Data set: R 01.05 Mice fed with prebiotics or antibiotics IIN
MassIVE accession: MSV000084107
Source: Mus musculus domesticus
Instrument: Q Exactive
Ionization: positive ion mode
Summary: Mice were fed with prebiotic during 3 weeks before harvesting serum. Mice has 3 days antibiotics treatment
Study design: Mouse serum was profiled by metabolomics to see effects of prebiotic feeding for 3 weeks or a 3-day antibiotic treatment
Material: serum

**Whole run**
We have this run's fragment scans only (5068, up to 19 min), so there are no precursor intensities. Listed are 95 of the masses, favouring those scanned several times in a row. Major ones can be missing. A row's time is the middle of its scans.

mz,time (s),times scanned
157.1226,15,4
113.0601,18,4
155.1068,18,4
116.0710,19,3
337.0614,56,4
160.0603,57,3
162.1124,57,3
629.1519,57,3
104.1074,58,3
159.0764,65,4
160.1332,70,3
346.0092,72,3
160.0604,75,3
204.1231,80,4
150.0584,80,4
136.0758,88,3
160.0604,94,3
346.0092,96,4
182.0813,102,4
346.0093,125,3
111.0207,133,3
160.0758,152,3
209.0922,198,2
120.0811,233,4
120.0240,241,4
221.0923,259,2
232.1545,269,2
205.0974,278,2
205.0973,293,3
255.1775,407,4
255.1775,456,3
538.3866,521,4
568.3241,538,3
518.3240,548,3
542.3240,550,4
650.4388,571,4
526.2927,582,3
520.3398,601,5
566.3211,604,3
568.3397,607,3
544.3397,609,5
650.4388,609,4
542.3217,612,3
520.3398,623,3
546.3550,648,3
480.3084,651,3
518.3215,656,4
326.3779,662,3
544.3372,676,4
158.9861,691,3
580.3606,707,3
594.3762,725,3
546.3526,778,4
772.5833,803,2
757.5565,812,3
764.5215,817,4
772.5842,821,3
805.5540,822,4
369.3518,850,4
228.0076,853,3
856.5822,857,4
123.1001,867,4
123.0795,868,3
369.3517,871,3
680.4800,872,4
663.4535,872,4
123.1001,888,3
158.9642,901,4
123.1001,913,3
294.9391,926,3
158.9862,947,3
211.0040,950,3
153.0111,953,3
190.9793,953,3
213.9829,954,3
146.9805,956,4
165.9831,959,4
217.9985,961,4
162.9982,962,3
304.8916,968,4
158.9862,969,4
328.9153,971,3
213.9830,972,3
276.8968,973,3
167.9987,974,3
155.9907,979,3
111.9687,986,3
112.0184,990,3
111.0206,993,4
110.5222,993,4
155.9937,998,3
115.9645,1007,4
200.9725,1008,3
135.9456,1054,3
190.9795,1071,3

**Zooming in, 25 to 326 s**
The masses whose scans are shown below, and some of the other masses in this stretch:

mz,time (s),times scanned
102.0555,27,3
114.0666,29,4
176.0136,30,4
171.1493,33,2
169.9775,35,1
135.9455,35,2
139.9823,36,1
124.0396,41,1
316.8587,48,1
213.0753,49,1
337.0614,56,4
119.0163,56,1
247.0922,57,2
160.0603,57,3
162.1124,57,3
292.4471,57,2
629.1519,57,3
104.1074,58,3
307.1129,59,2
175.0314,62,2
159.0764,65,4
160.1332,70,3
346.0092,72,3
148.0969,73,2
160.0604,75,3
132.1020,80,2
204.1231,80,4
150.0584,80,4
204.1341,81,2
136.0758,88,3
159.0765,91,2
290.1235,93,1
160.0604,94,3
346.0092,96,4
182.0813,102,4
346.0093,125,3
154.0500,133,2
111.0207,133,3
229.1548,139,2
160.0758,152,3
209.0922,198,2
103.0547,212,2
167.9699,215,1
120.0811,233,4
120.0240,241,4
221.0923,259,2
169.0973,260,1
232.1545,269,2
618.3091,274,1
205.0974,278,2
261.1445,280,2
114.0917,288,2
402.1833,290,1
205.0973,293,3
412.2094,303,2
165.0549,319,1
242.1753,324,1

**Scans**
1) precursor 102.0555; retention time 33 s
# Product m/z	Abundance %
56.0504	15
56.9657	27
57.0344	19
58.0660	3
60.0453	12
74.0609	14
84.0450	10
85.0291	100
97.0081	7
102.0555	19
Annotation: Likely formula C4H7NO2 ([M+H]+, ion C4H8NO2+). Confidence 0.74.
Peaks: 102.0555 C4H8NO2+ precursor; 85.0291 C4H5O2+ loss of NH3; 84.0450 C4H6NO+ loss of H2O; 74.0609 C3H8NO+ loss of CO; 60.0453 C2H6NO+ loss of C2H2O; 57.0344 C3H5O+ loss of CH3NO; 56.0504 C3H6N+ loss of CH2O2
Candidates for C4H7NO2 [M+H]+, with the chance of each: Acetoacetamide, CC(=O)CC(N)=O, p=27%; not listed, p=73%

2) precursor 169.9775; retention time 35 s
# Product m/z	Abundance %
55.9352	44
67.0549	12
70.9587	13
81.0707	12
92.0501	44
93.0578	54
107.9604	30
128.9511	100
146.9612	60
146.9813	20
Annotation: Reads as inorganic or metal-containing ion. Confidence 0.80.

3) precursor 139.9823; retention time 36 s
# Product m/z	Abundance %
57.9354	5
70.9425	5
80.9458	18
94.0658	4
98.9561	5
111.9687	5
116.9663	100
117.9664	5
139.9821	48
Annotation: Reads as inorganic or metal-containing ion. Confidence 0.80.

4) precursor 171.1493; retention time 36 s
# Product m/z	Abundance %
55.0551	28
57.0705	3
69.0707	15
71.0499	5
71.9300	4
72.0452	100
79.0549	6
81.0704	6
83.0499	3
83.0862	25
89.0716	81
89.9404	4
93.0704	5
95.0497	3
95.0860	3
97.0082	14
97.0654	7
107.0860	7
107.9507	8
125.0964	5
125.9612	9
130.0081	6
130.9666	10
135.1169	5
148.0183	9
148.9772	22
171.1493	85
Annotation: Likely formula C9H18N2O ([M+H]+, ion C9H19N2O+). Confidence 0.89.
Peaks: 171.1493 C9H19N2O+ precursor; 125.0964 C8H13O+ loss of CH6N2; 107.0860 C8H11+; 97.0654 C6H9O+ loss of C3H10N2; 93.0704 C7H9+; 89.0716 C3H9N2O+ loss of C6H10; 83.0862 C6H11+ loss of C3H8N2O; 81.0704 C6H9+ loss of C3H10N2O; 79.0549 C6H7+; 72.0452 C3H6NO+ loss of C6H13N; 71.0499 C4H7O+ loss of C5H12N2; 69.0707 C5H9+ loss of C4H10N2O; 55.0551 C4H7+ loss of C5H12N2O
Candidates for C9H18N2O [M+H]+, with the chance of each: 3-Cyclohexyl-1,1-dimethylurea, CN(C)C(=O)NC1CCCCC1, p=37%; not listed, p=63%

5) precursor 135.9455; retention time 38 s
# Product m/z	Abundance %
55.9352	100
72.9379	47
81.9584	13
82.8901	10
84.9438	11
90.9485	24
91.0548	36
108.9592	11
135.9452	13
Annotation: Reads as inorganic or metal-containing ion. Confidence 0.80.

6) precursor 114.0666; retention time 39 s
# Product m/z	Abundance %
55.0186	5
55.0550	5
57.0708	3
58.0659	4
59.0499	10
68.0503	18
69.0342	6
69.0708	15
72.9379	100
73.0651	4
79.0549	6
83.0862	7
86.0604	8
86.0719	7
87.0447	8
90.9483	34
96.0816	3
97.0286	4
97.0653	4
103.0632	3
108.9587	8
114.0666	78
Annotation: Best ion formula, uncertain: C4H8N3O+.

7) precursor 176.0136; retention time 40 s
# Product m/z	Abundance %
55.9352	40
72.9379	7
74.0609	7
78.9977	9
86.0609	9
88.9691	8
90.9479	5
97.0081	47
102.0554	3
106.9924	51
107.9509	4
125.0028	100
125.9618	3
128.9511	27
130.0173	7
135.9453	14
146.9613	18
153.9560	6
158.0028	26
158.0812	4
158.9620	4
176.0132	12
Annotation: Losses from the precursor: H2O to 158.0028.

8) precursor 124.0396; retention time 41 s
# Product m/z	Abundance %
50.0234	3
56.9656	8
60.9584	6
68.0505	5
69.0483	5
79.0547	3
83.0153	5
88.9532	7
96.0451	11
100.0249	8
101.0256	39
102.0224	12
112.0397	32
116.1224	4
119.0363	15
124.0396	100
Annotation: Ion formula C6H6NO2+; adduct and structure open. A better scan would help confirm this.

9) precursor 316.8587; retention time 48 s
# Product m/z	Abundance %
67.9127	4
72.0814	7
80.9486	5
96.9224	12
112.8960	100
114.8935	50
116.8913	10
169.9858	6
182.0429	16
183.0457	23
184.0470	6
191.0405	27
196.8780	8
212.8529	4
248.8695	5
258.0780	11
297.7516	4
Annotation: Reads as salt cluster ion (C3H3O6ClNa3K2+). Confidence 0.89.

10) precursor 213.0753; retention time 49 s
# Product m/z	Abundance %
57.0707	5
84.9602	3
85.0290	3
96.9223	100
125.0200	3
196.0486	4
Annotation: Best ion formula, uncertain: C6H14KN4O2+. Another ion of the same compound would help confirm this. Much of the strong signal is not assigned to this ion.

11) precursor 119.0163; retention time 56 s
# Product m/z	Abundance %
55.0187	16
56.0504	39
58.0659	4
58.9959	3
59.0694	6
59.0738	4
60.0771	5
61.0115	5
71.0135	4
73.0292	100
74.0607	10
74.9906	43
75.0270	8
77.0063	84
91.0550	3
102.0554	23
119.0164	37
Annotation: Losses from the precursor: C2H2O to 77.0063. Low-mass fragments fit 73.0292 C3H5O2+, 55.0187 C3H3O+.

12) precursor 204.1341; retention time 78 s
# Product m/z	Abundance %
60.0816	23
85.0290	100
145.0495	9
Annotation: Best ion formula, uncertain: C8H18N3O3+. Confidence 0.58.
Peaks: 85.0290 C4H5O2+ loss of C4H13N3O; 60.0816 C3H10N+ loss of C5H8N2O3

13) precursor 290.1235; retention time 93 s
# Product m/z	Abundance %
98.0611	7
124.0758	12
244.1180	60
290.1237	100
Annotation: Ion formula C12H20NO7+; adduct and structure open.

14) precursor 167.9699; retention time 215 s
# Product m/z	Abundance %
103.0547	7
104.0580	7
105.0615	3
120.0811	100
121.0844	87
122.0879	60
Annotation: Not annotated.

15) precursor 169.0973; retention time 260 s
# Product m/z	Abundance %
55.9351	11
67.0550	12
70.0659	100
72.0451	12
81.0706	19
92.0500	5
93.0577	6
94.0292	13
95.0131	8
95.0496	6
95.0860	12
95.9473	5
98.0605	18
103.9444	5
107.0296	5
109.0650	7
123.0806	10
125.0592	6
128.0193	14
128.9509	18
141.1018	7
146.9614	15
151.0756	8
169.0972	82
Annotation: Likely formula C8H12N2O2 ([M+H]+, ion C8H13N2O2+). Confidence 0.73.
Peaks: 169.0972 C8H13N2O2+ precursor; 109.0650 C7H9O+ loss of CH4N2O; 98.0605 C5H8NO+ loss of C3H5NO; 95.0860 C7H11+ loss of CH2N2O2; 95.0496 C6H7O+ loss of C2H6N2O; 95.0131 C5H3O2+ loss of C3H10N2; 94.0292 C5H4NO+ loss of C3H9NO; 92.0500 C6H6N+ loss of C2H7NO2; 81.0706 C6H9+ loss of C2H4N2O2; 72.0451 C3H6NO+ loss of C5H7NO; 70.0659 C4H8N+ loss of C4H5NO2; 67.0550 C5H7+ loss of C3H6N2O2
Candidates for C8H12N2O2 [M+H]+, with the chance of each: Cyclo(-Ala-Pro), CC1N=C(O)C2CCCN2C1=O, p=48%; not listed, p=52%

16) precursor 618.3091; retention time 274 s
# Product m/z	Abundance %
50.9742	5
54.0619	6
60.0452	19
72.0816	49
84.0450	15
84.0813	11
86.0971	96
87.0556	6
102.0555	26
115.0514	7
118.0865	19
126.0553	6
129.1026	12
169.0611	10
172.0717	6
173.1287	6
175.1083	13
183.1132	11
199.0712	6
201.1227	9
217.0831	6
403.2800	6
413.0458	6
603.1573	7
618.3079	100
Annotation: Low-mass fragments fit 169.0611 C7H9N2O3+, 129.1026 C6H13N2O+, 126.0553 C6H8NO2+, 118.0865 C5H12NO2+, 102.0555 C4H8NO2+, 87.0556 C3H7N2O+, 86.0971 C5H12N+, 84.0813 C5H10N+, 84.0450 C4H6NO+, 72.0816 C4H10N+, 60.0452 C2H6NO+. Commonly read as 86.0971 (leucine or isoleucine immonium), 84.0450 (glutamate or glutamine fragment), though other structures fit.

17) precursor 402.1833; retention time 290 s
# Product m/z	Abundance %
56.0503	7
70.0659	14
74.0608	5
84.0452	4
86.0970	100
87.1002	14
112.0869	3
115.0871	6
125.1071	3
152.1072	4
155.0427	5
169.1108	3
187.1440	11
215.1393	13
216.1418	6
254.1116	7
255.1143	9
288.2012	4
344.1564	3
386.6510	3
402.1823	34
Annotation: Low-mass fragments fit 115.0871 C5H11N2O+, 86.0970 C5H12N+, 74.0608 C3H8NO+, 70.0659 C4H8N+, 56.0503 C3H6N+. Commonly read as 86.0970 (leucine or isoleucine immonium), though other structures fit.

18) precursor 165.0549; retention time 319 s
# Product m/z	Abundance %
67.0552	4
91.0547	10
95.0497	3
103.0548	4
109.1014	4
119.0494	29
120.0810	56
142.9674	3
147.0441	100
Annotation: Losses from the precursor: H2O to 147.0441, CH2O2 to 119.0494. Low-mass fragments fit 91.0547 C7H7+.

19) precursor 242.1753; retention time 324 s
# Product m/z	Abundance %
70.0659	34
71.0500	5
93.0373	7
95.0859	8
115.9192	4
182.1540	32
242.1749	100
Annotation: Likely formula C13H23NO3 ([M+H]+, ion C13H24NO3+). Confidence 0.73.
Peaks: 242.1749 C13H24NO3+ precursor; 182.1540 C11H20NO+ loss of C2H4O2; 95.0859 C7H11+ loss of C6H13NO3; 71.0500 C4H7O+ loss of C9H17NO2; 70.0659 C4H8N+ loss of C9H16O3

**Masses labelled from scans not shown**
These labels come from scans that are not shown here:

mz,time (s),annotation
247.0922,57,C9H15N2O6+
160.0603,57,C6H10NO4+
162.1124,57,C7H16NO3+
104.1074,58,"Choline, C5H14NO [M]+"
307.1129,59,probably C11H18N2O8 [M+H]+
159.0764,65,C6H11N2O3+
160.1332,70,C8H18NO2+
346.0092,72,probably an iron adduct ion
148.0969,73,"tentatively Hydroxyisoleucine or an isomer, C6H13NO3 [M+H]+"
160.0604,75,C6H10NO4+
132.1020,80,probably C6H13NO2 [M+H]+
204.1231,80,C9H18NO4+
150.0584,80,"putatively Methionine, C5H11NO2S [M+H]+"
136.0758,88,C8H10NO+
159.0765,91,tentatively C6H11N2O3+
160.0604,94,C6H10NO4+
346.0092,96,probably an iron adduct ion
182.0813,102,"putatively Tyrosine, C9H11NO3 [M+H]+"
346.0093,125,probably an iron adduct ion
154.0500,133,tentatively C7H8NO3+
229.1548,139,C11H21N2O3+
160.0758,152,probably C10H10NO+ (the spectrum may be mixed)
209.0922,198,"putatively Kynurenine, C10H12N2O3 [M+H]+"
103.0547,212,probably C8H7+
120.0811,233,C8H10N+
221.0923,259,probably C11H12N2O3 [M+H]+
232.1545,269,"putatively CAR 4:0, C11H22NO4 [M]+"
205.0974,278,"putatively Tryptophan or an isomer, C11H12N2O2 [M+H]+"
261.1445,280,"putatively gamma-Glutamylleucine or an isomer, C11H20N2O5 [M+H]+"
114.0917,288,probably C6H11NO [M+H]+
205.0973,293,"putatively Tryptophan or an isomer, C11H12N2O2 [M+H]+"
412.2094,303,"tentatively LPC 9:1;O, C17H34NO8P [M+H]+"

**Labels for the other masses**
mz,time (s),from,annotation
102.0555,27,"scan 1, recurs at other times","probably C4H7NO2 [M+H]+ (perhaps background, or a peak's tail)"
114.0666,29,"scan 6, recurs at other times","tentatively C4H8N3O+ (perhaps background, or a peak's tail)"
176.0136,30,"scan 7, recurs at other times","unknown (perhaps background, or a peak's tail)"
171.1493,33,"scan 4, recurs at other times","probably C9H18N2O [M+H]+ (perhaps background, or a peak's tail)"
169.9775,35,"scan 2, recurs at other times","probably an inorganic or metal-containing ion (perhaps background, or a peak's tail)"
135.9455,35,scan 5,probably an inorganic or metal-containing ion
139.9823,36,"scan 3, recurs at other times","probably an inorganic or metal-containing ion (perhaps background, or a peak's tail)"
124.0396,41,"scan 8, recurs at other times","probably C6H6NO2+ (perhaps background, or a peak's tail)"
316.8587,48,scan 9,probably a salt cluster ion
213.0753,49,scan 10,tentatively C6H14KN4O2+ (the spectrum may be mixed)
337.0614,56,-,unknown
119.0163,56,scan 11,unknown
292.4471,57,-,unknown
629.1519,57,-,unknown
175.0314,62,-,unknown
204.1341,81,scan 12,tentatively C8H18N3O3+
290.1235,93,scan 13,probably C12H20NO7+
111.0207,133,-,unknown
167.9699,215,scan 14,unknown
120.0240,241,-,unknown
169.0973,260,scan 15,probably C8H12N2O2 [M+H]+
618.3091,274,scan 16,unknown
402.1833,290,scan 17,unknown
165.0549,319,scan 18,unknown
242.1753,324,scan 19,probably C13H23NO3 [M+H]+